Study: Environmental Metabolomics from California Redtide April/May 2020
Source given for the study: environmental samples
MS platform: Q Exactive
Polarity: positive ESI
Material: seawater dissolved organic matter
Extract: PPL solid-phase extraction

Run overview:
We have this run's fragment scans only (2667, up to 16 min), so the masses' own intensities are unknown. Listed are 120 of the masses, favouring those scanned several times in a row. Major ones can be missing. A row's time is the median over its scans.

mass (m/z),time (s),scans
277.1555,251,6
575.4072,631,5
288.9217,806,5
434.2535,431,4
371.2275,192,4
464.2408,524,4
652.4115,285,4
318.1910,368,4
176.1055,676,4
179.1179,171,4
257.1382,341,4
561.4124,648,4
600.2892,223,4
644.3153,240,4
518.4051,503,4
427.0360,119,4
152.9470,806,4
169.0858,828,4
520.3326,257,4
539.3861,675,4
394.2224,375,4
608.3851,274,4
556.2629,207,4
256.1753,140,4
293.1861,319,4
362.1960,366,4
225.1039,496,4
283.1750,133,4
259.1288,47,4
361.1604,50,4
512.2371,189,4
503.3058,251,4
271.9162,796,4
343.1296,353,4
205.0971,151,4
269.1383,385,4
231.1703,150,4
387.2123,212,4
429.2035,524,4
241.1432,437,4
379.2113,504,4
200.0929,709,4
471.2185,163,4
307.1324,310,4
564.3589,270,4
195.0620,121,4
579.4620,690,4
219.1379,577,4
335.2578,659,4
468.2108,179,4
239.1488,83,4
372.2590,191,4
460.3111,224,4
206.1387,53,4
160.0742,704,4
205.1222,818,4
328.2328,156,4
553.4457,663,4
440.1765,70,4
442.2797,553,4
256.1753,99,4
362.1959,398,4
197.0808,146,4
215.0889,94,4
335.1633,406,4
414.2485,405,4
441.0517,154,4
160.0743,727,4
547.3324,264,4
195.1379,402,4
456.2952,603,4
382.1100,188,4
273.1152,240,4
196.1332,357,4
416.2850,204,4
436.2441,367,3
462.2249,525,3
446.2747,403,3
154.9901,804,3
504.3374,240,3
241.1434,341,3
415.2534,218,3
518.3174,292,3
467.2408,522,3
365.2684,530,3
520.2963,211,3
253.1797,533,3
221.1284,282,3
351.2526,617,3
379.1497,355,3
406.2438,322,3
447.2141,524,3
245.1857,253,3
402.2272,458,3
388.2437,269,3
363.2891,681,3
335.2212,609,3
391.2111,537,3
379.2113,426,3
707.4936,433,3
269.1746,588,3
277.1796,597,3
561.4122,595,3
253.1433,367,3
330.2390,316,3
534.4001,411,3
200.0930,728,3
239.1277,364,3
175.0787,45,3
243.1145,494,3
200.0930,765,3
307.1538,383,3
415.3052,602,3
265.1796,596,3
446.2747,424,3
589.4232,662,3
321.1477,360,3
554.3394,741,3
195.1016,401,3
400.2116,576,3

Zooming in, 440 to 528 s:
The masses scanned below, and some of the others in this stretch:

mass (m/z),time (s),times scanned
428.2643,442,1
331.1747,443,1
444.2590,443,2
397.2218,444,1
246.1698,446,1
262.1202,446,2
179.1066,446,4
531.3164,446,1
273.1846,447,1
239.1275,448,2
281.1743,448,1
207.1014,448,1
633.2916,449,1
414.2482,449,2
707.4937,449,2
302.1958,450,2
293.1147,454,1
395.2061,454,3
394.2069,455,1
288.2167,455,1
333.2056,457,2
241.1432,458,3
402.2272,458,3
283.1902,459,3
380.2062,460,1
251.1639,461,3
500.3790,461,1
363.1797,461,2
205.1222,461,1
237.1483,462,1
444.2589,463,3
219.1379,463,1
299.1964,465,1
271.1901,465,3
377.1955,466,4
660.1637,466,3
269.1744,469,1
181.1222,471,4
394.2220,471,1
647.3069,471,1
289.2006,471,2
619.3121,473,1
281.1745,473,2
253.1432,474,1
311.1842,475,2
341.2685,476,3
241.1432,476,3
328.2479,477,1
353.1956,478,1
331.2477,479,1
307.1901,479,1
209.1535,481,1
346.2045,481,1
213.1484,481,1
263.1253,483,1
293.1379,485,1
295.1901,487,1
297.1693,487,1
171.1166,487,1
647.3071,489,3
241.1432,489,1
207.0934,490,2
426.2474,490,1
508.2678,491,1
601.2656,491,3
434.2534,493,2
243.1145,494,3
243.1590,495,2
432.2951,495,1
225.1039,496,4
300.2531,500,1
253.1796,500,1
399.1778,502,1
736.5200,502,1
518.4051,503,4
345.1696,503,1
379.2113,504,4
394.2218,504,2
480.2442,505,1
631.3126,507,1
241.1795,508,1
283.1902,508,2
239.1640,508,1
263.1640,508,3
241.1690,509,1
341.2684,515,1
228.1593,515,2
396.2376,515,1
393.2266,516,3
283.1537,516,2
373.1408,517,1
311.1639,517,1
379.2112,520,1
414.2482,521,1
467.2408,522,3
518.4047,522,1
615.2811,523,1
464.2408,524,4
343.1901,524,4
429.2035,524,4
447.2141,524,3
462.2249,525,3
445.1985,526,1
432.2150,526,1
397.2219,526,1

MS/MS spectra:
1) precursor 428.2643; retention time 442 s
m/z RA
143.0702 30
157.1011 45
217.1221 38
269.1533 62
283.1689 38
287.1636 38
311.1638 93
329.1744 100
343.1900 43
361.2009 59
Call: Ion C22H38NO7+, likely [M+NH4]+ of C22H34O7; structure open.
Assigned peaks:
- 143.0702 C7H11O3+
- 157.1011 C12H13+
- 217.1221 C14H17O2+
- 283.1689 C19H23O2+
- 311.1638 C20H23O3+
- 329.1744 C20H25O4+
- 343.1900 C21H27O4+
- 361.2009 C21H29O5+

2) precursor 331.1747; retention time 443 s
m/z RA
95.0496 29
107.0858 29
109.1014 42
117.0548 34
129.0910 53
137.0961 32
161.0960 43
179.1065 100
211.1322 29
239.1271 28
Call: Ion C16H27O7+, likely [M+H]+ of C16H26O7; structure open.
Assigned peaks:
- 95.0496 C6H7O+
- 107.0858 C8H11+
- 109.1014 C8H13+
- 117.0548 C5H9O3+
- 129.0910 C7H13O2+
- 137.0961 C9H13O+
- 161.0960 C11H13O+
- 179.1065 C11H15O2+
- 211.1322 C12H19O3+

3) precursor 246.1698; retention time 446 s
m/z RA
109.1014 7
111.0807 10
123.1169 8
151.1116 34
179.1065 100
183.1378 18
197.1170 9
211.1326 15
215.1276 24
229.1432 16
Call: Composition C12H24NO4+; not identified further.
Assigned peaks:
- 109.1014 C8H13+
- 111.0807 C7H11O+
- 123.1169 C9H15+
- 151.1116 C10H15O+
- 179.1065 C11H15O2+
- 183.1378 C11H19O2+ (loss of CH5NO2)
- 197.1170 C11H17O3+
- 211.1326 C12H19O3+ (loss of H2O + NH3)
- 215.1276 C11H19O4+ (loss of CH5N)
- 229.1432 C12H21O4+ (loss of NH3)

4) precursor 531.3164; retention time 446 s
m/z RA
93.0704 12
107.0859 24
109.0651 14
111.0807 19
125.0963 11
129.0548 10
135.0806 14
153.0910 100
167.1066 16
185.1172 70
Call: Composition C27H47O10+; not identified further.
Assigned peaks:
- 93.0704 C7H9+
- 107.0859 C8H11+
- 109.0651 C7H9O+
- 111.0807 C7H11O+
- 125.0963 C8H13O+
- 129.0548 C6H9O3+
- 135.0806 C9H11O+
- 153.0910 C9H13O2+
- 167.1066 C10H15O2+
- 185.1172 C10H17O3+

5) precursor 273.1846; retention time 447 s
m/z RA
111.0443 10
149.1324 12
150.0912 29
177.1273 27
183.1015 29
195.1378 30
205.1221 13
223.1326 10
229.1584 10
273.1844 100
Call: Tentative composition C18H25O2+.
Assigned peaks:
- 111.0443 C6H7O2+
- 149.1324 C11H17+
- 177.1273 C12H17O+ (loss of C6H8O)
- 195.1378 C12H19O2+ (loss of C6H6)
- 205.1221 C13H17O2+ (loss of C5H8)
- 229.1584 C16H21O+ (loss of C2H4O)
- 273.1844 C18H25O2+ (precursor)

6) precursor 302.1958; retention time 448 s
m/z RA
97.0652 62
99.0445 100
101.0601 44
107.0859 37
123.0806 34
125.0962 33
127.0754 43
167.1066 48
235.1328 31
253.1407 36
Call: Composition C15H28NO5+; not identified further.
Assigned peaks:
- 97.0652 C6H9O+
- 99.0445 C5H7O2+
- 101.0601 C5H9O2+
- 107.0859 C8H11+
- 125.0962 C8H13O+
- 127.0754 C7H11O2+
- 167.1066 C10H15O2+
- 235.1328 C14H19O3+

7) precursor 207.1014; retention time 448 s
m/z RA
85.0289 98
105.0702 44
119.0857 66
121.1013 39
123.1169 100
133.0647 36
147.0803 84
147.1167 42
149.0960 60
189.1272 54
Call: Composition C12H15O3+; not identified further.
Assigned peaks:
- 85.0289 C4H5O2+
- 105.0702 C8H9+
- 119.0857 C9H11+ (loss of C3H4O3)
- 123.1169 C9H15+ (loss of C3O3)
- 133.0647 C9H9O+ (loss of C3H6O2)
- 147.0803 C10H11O+ (loss of C2H4O2)
- 149.0960 C10H13O+ (loss of C2H2O2)

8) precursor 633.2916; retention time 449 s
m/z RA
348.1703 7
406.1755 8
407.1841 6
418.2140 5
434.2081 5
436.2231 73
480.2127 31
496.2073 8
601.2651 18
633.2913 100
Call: Ion C34H41N4O8+, likely [M+H]+ of C34H40N4O8; structure open. Likely class: Tetrapyrroles and derivatives.
Assigned peaks:
- 348.1703 C21H22N3O2+
- 406.1755 C23H24N3O4+
- 418.2140 C25H28N3O3+
- 434.2081 C25H28N3O4+
- 436.2231 C25H30N3O4+
- 480.2127 C26H30N3O6+
- 496.2073 C26H30N3O7+
- 601.2651 C33H37N4O7+ (loss of CH4O)
- 633.2913 C34H41N4O8+ (precursor)

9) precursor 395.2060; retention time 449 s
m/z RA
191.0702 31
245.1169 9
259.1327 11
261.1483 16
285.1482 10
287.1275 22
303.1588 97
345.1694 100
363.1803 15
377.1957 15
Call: Ion C21H31O7+, likely [M+H]+ of C21H30O7; structure open.
Assigned peaks:
- 191.0702 C11H11O3+
- 245.1169 C15H17O3+
- 259.1327 C16H19O3+
- 261.1483 C16H21O3+
- 285.1482 C18H21O3+
- 303.1588 C18H23O4+ (loss of C3H8O3)
- 345.1694 C20H25O5+
- 363.1803 C20H27O6+ (loss of CH4O)
- 377.1957 C21H29O6+ (loss of H2O)

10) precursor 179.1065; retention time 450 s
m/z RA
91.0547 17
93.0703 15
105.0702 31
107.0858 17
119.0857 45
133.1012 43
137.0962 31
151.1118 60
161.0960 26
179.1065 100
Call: Composition C11H15O2+; not identified further. May be an in-source fragment.
Assigned peaks:
- 91.0547 C7H7+ (loss of C4H8O2)
- 93.0703 C7H9+ (loss of C4H6O2)
- 105.0702 C8H9+ (loss of C3H6O2)
- 107.0858 C8H11+ (loss of C3H4O2)
- 119.0857 C9H11+ (loss of C2H4O2)
- 137.0962 C9H13O+ (loss of C2H2O)
- 151.1118 C10H15O+ (loss of CO)
- 161.0960 C11H13O+ (loss of H2O)
- 179.1065 C11H15O2+ (precursor)

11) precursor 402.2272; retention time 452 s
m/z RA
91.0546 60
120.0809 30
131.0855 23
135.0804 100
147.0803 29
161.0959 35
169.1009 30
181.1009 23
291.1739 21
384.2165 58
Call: Composition C23H32NO5+; not identified further.
Assigned peaks:
- 91.0546 C7H7+
- 120.0809 C8H10N+
- 131.0855 C10H11+
- 135.0804 C9H11O+
- 147.0803 C10H11O+
- 161.0959 C11H13O+
- 169.1009 C13H13+
- 181.1009 C14H13+
- 291.1739 C21H23O+
- 384.2165 C23H30NO4+ (loss of H2O)

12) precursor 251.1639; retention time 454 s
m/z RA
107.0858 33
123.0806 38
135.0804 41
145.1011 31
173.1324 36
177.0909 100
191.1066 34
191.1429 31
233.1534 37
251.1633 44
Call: Composition C15H23O3+; not identified further.
Assigned peaks:
- 107.0858 C8H11+
- 135.0804 C9H11O+
- 145.1011 C11H13+
- 173.1324 C13H17+ (loss of C2H6O3)
- 177.0909 C11H13O2+ (loss of C4H10O)
- 191.1066 C12H15O2+ (loss of C3H8O)
- 191.1429 C13H19O+ (loss of C2H4O2)
- 233.1534 C15H21O2+ (loss of H2O)
- 251.1633 C15H23O3+ (precursor)

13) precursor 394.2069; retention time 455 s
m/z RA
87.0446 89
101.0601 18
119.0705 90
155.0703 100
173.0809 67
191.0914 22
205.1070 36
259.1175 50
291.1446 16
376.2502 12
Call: Ion C17H32NO9+, likely [M+NH4]+ of C17H28O9; structure open. Likely class: Carboxylic acids and derivatives.
Assigned peaks:
- 87.0446 C4H7O2+
- 101.0601 C5H9O2+
- 119.0705 C5H11O3+
- 155.0703 C8H11O3+
- 173.0809 C8H13O4+
- 191.0914 C8H15O5+
- 205.1070 C9H17O5+
- 259.1175 C12H19O6+
- 291.1446 C13H23O7+

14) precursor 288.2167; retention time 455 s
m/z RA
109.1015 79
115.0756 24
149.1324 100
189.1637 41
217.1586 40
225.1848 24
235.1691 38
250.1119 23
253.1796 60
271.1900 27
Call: Composition C15H30NO4+; not identified further.
Assigned peaks:
- 109.1015 C8H13+
- 115.0756 C6H11O2+
- 149.1324 C11H17+
- 189.1637 C14H21+
- 217.1586 C15H21O+
- 225.1848 C14H25O2+ (loss of CH5NO2)
- 235.1691 C15H23O2+ (loss of 2 H2O + NH3)
- 253.1796 C15H25O3+ (loss of H2O + NH3)
- 271.1900 C15H27O4+ (loss of NH3)

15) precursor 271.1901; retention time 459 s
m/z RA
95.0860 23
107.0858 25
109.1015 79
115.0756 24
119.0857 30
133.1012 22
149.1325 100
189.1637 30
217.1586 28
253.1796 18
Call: Ion C15H27O4+, likely [M+H]+ of C15H26O4; structure open.
Assigned peaks:
- 95.0860 C7H11+
- 107.0858 C8H11+
- 109.1015 C8H13+
- 115.0756 C6H11O2+
- 119.0857 C9H11+
- 149.1325 C11H17+
- 189.1637 C14H21+
- 217.1586 C15H21O+ (loss of 3 H2O)
- 253.1796 C15H25O3+ (loss of H2O)

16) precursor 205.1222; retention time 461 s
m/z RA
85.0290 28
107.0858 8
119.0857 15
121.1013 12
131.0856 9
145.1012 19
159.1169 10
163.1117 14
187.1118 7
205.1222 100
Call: Composition C13H17O2+; not identified further.
Assigned peaks:
- 85.0290 C4H5O2+
- 107.0858 C8H11+ (loss of C5H6O2)
- 119.0857 C9H11+ (loss of C4H6O2)
- 131.0856 C10H11+ (loss of C3H6O2)
- 145.1012 C11H13+ (loss of C2H4O2)
- 159.1169 C12H15+ (loss of CH2O2)
- 163.1117 C11H15O+ (loss of C2H2O)
- 187.1118 C13H15O+ (loss of H2O)
- 205.1222 C13H17O2+ (precursor)

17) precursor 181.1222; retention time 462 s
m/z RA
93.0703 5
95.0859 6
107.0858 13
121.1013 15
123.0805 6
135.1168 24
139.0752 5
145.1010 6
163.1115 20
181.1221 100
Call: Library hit: Dihydroactinidiolide; C11H16O2; [M+H]+; CC1(C)CCCC2(C)OC(=O)C=C12. Class: Benzofurans.
Assigned peaks:
- 93.0703 C7H9+ (loss of C4H8O2)
- 95.0859 C7H11+ (loss of C4H6O2)
- 107.0858 C8H11+ (loss of C3H6O2)
- 135.1168 C10H15+ (loss of CH2O2)
- 139.0752 C8H11O2+ (loss of C3H6)
- 145.1010 C11H13+ (loss of 2 H2O)
- 163.1115 C11H15O+ (loss of H2O)
- 181.1221 C11H17O2+ (precursor)

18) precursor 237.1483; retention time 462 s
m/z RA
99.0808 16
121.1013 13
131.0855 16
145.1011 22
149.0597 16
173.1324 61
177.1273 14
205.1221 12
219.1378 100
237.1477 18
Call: Composition C14H21O3+; not identified further.
Assigned peaks:
- 99.0808 C6H11O+
- 131.0855 C10H11+
- 145.1011 C11H13+ (loss of C3H8O3)
- 149.0597 C9H9O2+ (loss of C5H12O)
- 173.1324 C13H17+ (loss of CH2O2 + H2O)
- 177.1273 C12H17O+ (loss of C2H4O2)
- 205.1221 C13H17O2+ (loss of CH4O)
- 219.1378 C14H19O2+ (loss of H2O)
- 237.1477 C14H21O3+ (precursor)

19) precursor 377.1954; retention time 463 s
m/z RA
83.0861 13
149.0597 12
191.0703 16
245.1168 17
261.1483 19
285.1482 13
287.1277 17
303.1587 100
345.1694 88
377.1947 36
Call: Composition C21H29O6+; not identified further.
Assigned peaks:
- 83.0861 C6H11+
- 149.0597 C9H9O2+
- 191.0703 C11H11O3+
- 245.1168 C15H17O3+
- 261.1483 C16H21O3+
- 285.1482 C18H21O3+ (loss of C3H8O3)
- 287.1277 C17H19O4+ (loss of C4H10O2)
- 303.1587 C18H23O4+ (loss of C3H6O2)
- 345.1694 C20H25O5+ (loss of CH4O)
- 377.1947 C21H29O6+ (precursor)

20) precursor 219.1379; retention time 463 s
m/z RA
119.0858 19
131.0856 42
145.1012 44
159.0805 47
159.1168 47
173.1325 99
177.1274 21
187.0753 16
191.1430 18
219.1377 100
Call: Composition C14H19O2+; not identified further.
Assigned peaks:
- 119.0858 C9H11+
- 131.0856 C10H11+ (loss of C4H8O2)
- 145.1012 C11H13+ (loss of C3H6O2)
- 159.0805 C11H11O+ (loss of C3H8O)
- 159.1168 C12H15+ (loss of C2H4O2)
- 173.1325 C13H17+ (loss of CH2O2)
- 177.1274 C12H17O+ (loss of C2H2O)
- 191.1430 C13H19O+ (loss of CO)
- 219.1377 C14H19O2+ (precursor)

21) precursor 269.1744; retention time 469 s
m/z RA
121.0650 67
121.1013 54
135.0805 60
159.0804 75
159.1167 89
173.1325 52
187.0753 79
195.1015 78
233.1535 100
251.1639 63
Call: Composition C15H25O4+; not identified further.
Assigned peaks:
- 121.0650 C8H9O+
- 135.0805 C9H11O+
- 159.1167 C12H15+
- 173.1325 C13H17+
- 195.1015 C11H15O3+ (loss of C4H10O)
- 233.1535 C15H21O2+ (loss of 2 H2O)
- 251.1639 C15H23O3+ (loss of H2O)

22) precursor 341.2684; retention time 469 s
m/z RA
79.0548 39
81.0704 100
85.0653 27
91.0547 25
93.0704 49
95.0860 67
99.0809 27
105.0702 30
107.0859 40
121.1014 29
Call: Ion C20H37O4+, likely [M+H]+ of C20H36O4; structure open.
Assigned peaks:
- 79.0548 C6H7+
- 81.0704 C6H9+
- 85.0653 C5H9O+
- 91.0547 C7H7+
- 93.0704 C7H9+
- 95.0860 C7H11+
- 99.0809 C6H11O+
- 105.0702 C8H9+
- 107.0859 C8H11+

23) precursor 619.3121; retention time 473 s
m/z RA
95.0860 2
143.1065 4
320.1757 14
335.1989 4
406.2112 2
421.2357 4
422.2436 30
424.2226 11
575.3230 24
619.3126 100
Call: Mass differences fit CO2 to 575.3230. By mass alone: 143.1065 C8H15O2+, 95.0860 C7H11+. Formula candidates: C34H43N4O7+ 0.13.

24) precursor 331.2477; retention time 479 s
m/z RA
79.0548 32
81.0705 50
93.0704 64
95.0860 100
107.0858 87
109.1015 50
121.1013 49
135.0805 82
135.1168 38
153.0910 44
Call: Formula candidates: C18H35O5+ 0.89. Top candidate: [M+H]+ of C18H34O5. If C18H35O5+: fragment formulas: 153.0910 C9H13O2+, 135.1168 C10H15+, 135.0805 C9H11O+, 109.1015 C8H13+, 107.0858 C8H11+, 95.0860 C7H11+, 93.0704 C7H9+, 81.0705 C6H9+, 79.0548 C6H7+. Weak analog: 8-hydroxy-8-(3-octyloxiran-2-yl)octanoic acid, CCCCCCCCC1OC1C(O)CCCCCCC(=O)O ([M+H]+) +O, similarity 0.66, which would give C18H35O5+.

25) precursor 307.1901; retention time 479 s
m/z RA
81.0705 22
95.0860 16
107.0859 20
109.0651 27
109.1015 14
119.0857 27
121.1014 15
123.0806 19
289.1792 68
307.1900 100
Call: Composition C18H27O4+; not identified further.
Assigned peaks:
- 81.0705 C6H9+
- 95.0860 C7H11+
- 107.0859 C8H11+
- 109.0651 C7H9O+
- 109.1015 C8H13+
- 119.0857 C9H11+
- 307.1900 C18H27O4+ (precursor)

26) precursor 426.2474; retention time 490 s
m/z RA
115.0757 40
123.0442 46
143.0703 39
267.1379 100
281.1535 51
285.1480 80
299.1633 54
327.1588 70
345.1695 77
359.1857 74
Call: Ion C22H36NO7+, likely [M+NH4]+ of C22H32O7; structure open.
Assigned peaks:
- 115.0757 C6H11O2+
- 123.0442 C7H7O2+
- 143.0703 C7H11O3+
- 281.1535 C19H21O2+
- 327.1588 C20H23O4+
- 345.1695 C20H25O5+
- 359.1857 C21H27O5+

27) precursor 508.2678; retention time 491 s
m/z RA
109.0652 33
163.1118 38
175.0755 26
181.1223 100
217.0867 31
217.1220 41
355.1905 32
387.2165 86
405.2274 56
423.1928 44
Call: By mass alone: 163.1118 C11H15O+, 109.0652 C7H9O+.

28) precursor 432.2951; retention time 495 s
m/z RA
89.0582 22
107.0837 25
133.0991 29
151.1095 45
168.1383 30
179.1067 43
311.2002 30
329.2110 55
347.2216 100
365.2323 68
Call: Tentative composition C22H42NO7+. Another ion of the same compound would help confirm this.
Assigned peaks:
- 168.1383 C10H18NO+
- 179.1067 C11H15O2+
- 329.2110 C21H29O3+
- 347.2216 C21H31O4+
- 365.2323 C21H33O5+

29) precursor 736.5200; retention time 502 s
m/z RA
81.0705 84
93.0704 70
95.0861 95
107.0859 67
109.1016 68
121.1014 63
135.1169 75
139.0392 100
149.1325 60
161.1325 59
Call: By mass alone: 161.1325 C12H17+, 149.1325 C11H17+, 139.0392 C7H7O3+, 135.1169 C10H15+, 109.1016 C8H13+, 107.0859 C8H11+, 95.0861 C7H11+, 93.0704 C7H9+.

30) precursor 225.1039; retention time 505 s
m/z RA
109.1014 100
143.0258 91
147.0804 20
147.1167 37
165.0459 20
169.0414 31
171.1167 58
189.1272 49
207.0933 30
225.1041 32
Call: Ion C13H18ClO+, likely [M+H]+ of C13H17ClO; structure open.
Assigned peaks:
- 109.1014 C8H13+
- 143.0258 C7H8ClO+ (loss of C6H10)
- 147.0804 C10H11O+ (loss of C3H7Cl)
- 147.1167 C11H15+ (loss of C2H3ClO)
- 165.0459 C10H10Cl+ (loss of C3H8O)
- 169.0414 C9H10ClO+ (loss of C4H8)
- 171.1167 C13H15+
- 189.1272 C13H17O+ (loss of HCl)
- 207.0933 C13H16Cl+ (loss of H2O)
- 225.1041 C13H18ClO+ (precursor)

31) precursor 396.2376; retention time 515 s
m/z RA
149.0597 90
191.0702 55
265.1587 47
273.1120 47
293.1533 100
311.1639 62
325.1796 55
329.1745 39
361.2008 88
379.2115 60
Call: Ion C21H34NO6+, likely [M+NH4]+ of C21H30O6; structure open.
Assigned peaks:
- 149.0597 C9H9O2+
- 191.0702 C11H11O3+
- 265.1587 C19H21O+
- 293.1533 C20H21O2+
- 311.1639 C20H23O3+
- 325.1796 C21H25O3+
- 329.1745 C20H25O4+
- 361.2008 C21H29O5+ (loss of H2O + NH3)
- 379.2115 C21H31O6+ (loss of NH3)

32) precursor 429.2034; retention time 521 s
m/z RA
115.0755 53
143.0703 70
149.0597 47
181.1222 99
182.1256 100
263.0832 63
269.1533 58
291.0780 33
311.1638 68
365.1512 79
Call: Likely calcium adduct ion: CaC16H38N2O6Cl+.

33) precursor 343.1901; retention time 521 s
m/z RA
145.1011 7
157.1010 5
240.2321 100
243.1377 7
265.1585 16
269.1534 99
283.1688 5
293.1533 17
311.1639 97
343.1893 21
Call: Tentative composition C21H27O4+.
Assigned peaks:
- 145.1011 C11H13+
- 157.1010 C12H13+
- 243.1377 C16H19O2+
- 265.1585 C19H21O+ (loss of C2H6O3)
- 269.1534 C18H21O2+ (loss of C3H6O2)
- 283.1688 C19H23O2+ (loss of C2H4O2)
- 293.1533 C20H21O2+
- 311.1639 C20H23O3+ (loss of CH4O)
- 343.1893 C21H27O4+ (precursor)

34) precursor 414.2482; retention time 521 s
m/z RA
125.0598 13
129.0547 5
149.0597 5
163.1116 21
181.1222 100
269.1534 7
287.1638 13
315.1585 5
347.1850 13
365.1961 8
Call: Ion C21H36NO7+, likely [M+NH4]+ of C21H32O7; structure open.
Assigned peaks:
- 125.0598 C7H9O2+
- 129.0547 C6H9O3+
- 149.0597 C9H9O2+
- 163.1116 C11H15O+
- 181.1222 C11H17O2+
- 269.1534 C18H21O2+
- 287.1638 C18H23O3+
- 347.1850 C20H27O5+
- 365.1961 C20H29O6+

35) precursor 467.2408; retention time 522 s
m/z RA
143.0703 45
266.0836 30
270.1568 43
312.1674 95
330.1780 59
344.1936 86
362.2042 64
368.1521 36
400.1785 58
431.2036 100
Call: By mass alone: 143.0703 C7H11O3+.

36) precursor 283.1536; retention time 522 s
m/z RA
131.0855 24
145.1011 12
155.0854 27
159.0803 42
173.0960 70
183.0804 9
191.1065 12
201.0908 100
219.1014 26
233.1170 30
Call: Ion C15H23O5+, likely [M+H]+ of C15H22O5; structure open.
Assigned peaks:
- 131.0855 C10H11+
- 145.1011 C11H13+
- 155.0854 C12H11+
- 173.0960 C12H13O+
- 183.0804 C13H11O+
- 191.1065 C12H15O2+ (loss of C3H8O3)
- 201.0908 C13H13O2+
- 219.1014 C13H15O3+
- 233.1170 C14H17O3+

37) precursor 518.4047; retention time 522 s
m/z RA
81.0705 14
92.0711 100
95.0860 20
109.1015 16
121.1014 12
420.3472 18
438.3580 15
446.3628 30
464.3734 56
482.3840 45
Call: Ion C28H56NO7+, likely [M+H]+ of C28H55NO7; structure open.
Assigned peaks:
- 81.0705 C6H9+
- 92.0711 C3H10NO2+
- 95.0860 C7H11+
- 109.1015 C8H13+
- 420.3472 C26H46NO3+
- 438.3580 C26H48NO4+
- 446.3628 C28H48NO3+
- 464.3734 C28H50NO4+ (loss of 3 H2O)
- 482.3840 C28H52NO5+ (loss of 2 H2O)

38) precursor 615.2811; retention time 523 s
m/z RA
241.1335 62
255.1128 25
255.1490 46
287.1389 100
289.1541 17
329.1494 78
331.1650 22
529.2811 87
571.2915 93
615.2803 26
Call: Ion C34H39N4O7+, likely [M+H]+ of C34H38N4O7; structure open. Likely class: Tetrapyrroles and derivatives.
Assigned peaks:
- 241.1335 C15H17N2O+
- 255.1128 C15H15N2O2+
- 255.1490 C16H19N2O+
- 287.1389 C16H19N2O3+
- 289.1541 C16H21N2O3+
- 329.1494 C18H21N2O4+
- 331.1650 C18H23N2O4+
- 529.2811 C31H37N4O4+ (loss of C3H2O3)
- 571.2915 C33H39N4O5+ (loss of CO2)
- 615.2803 C34H39N4O7+ (precursor)

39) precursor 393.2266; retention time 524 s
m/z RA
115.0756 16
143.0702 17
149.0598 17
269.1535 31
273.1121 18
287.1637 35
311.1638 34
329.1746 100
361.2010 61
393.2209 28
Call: Ion C22H33O6+, likely [M+H]+ of C22H32O6; structure open.
Assigned peaks:
- 115.0756 C6H11O2+
- 143.0702 C7H11O3+
- 149.0598 C9H9O2+
- 287.1637 C18H23O3+
- 311.1638 C20H23O3+
- 329.1746 C20H25O4+
- 361.2010 C21H29O5+ (loss of CH4O)

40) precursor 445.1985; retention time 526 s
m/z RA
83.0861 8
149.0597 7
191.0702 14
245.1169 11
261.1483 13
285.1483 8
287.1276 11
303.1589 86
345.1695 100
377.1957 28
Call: Formula candidates: C21H34O8P+ 0.76; C26H30NaO5+ 0.09. Top candidate: [M+H]+ of C21H33O8P. If C21H34O8P+: assigned product ions: 345.1695 C20H25O5+, 303.1589 C18H23O4+, 285.1483 C18H21O3+, 261.1483 C16H21O3+, 245.1169 C15H17O3+, 191.0702 C11H11O3+, 149.0597 C9H9O2+, 83.0861 C6H11+.

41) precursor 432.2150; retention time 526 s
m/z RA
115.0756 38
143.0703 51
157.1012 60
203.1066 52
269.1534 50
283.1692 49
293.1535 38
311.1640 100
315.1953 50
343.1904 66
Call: By mass alone: 157.1012 C12H13+, 143.0703 C7H11O3+, 115.0756 C6H11O2+. Formula candidates: C20H35NO7P+ 0.08.

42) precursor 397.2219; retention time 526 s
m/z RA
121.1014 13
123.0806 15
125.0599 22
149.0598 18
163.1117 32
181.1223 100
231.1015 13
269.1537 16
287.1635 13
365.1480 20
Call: Appears at about the same time as scan 34, and the two masses fit one molecule, C21H32O7, as [M+NH4]+ there and [M+H]+ here. So this ion is probably C21H33O7+.
Assigned peaks:
- 125.0599 C7H9O2+
- 149.0598 C9H9O2+
- 163.1117 C11H15O+
- 181.1223 C11H17O2+
- 269.1537 C18H21O2+

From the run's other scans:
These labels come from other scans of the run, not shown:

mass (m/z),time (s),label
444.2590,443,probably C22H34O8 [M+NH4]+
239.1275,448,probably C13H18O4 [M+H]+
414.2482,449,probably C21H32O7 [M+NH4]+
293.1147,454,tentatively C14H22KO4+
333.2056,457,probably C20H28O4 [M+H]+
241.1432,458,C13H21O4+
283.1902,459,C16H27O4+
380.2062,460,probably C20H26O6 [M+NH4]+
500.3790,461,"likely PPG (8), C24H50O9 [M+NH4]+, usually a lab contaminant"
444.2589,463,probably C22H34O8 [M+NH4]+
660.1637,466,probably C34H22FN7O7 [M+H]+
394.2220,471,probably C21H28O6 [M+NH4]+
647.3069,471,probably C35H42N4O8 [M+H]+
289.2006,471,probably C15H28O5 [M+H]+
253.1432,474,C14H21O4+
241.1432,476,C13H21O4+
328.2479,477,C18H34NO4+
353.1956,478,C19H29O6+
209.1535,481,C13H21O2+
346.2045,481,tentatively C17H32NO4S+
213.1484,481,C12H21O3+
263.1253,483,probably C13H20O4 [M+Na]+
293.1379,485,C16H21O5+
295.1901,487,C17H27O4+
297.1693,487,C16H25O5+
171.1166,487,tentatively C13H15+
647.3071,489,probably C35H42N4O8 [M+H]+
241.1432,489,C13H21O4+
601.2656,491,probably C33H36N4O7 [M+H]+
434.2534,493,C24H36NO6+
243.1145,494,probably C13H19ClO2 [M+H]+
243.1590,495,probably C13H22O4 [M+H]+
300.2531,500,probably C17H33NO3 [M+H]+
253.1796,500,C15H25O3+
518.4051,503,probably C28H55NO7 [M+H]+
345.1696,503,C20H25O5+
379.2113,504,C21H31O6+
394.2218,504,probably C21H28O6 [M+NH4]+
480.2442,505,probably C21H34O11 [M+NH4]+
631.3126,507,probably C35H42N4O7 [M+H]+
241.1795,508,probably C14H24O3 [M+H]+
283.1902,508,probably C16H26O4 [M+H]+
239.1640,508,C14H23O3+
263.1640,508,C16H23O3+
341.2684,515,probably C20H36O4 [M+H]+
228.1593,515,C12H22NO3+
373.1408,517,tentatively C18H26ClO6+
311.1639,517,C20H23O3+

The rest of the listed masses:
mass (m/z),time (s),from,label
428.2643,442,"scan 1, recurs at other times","probably C22H34O7 [M+NH4]+ (perhaps background, or a peak's tail)"
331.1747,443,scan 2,probably C16H26O7 [M+H]+
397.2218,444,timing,probably [M+H]+ of the molecule that gives 414.2482 (C21H32O7)
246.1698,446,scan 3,C12H24NO4+
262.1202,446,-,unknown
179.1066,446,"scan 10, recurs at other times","C11H15O2+ (perhaps background, or a peak's tail)"
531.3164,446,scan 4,C27H47O10+
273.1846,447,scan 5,tentatively C18H25O2+
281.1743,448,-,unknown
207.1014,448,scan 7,C12H15O3+
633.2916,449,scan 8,probably C34H40N4O8 [M+H]+
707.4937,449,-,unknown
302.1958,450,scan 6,C15H28NO5+
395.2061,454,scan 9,probably C21H30O7 [M+H]+
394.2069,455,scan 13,probably C17H28O9 [M+NH4]+
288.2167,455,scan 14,C15H30NO4+
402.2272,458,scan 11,C23H32NO5+
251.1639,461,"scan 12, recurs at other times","C15H23O3+ (perhaps background, or a peak's tail)"
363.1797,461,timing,probably [M+H]+ of the molecule that gives 380.2062 (C20H26O6)
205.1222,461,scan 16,C13H17O2+
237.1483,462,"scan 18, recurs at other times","C14H21O3+ (perhaps background, or a peak's tail)"
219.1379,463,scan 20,C14H19O2+
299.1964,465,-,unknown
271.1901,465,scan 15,probably C15H26O4 [M+H]+
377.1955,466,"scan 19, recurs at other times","C21H29O6+ (perhaps background, or a peak's tail)"
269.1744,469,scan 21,C15H25O4+
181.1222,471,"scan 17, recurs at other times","putatively Dihydroactinidiolide, C11H16O2 [M+H]+ (perhaps background, or a peak's tail)"
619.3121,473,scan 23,unknown
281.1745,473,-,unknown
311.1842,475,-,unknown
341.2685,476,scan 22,probably C20H36O4 [M+H]+
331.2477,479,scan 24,unknown
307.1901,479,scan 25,C18H27O4+
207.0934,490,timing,probably [M+H-2H2O]+ of the molecule that gives 243.1145 (C13H19ClO2)
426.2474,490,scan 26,probably C22H32O7 [M+NH4]+
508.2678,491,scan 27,unknown
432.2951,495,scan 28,tentatively C22H42NO7+
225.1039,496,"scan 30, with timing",probably [M+H-H2O]+ of the molecule that gives 243.1145 (C13H19ClO2)
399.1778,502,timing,probably [M+Na]+ of the molecule that gives 394.2218 (C21H28O6)
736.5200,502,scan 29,unknown
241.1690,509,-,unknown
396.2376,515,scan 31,probably C21H30O6 [M+NH4]+
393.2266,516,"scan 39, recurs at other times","probably C22H32O6 [M+H]+ (perhaps background, or a peak's tail)"
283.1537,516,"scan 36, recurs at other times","probably C15H22O5 [M+H]+ (perhaps background, or a peak's tail)"
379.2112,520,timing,probably [M+H]+ of the molecule that gives 396.2376 (C21H30O6)
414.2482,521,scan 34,probably C21H32O7 [M+NH4]+
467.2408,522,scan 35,unknown
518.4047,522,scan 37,probably C28H55NO7 [M+H]+
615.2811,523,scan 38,probably C34H38N4O7 [M+H]+
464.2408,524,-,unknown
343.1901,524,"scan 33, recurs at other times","tentatively C21H27O4+ (perhaps background, or a peak's tail)"
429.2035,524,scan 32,probably a calcium adduct ion
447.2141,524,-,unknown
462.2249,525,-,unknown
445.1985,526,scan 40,unknown
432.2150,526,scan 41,unknown
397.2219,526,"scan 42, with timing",probably [M+H]+ of the molecule that gives 414.2482 (C21H32O7)

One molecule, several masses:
- At 449 s, 2 masses probably come from one molecule, C21H32O7: 414.2482 [M+NH4]+ and 397.2218 [M+H]+.
- At 460 s, 2 masses probably come from one molecule, C20H26O6: 380.2062 [M+NH4]+ and 363.1797 [M+H]+.
- At 494 s, 3 masses probably come from one molecule, C13H19ClO2: 243.1145 [M+H]+, 225.1039 [M+H-H2O]+ and 207.0934 [M+H-2H2O]+.
- At 504 s, 2 masses probably come from one molecule, C21H28O6: 394.2218 [M+NH4]+ and 399.1778 [M+Na]+.
- At 515 s, 2 masses probably come from one molecule, C21H30O6: 396.2376 [M+NH4]+ and 379.2112 [M+H]+.
- At 521 s, 2 masses probably come from one molecule, C21H32O7: 414.2482 [M+NH4]+ and 397.2219 [M+H]+.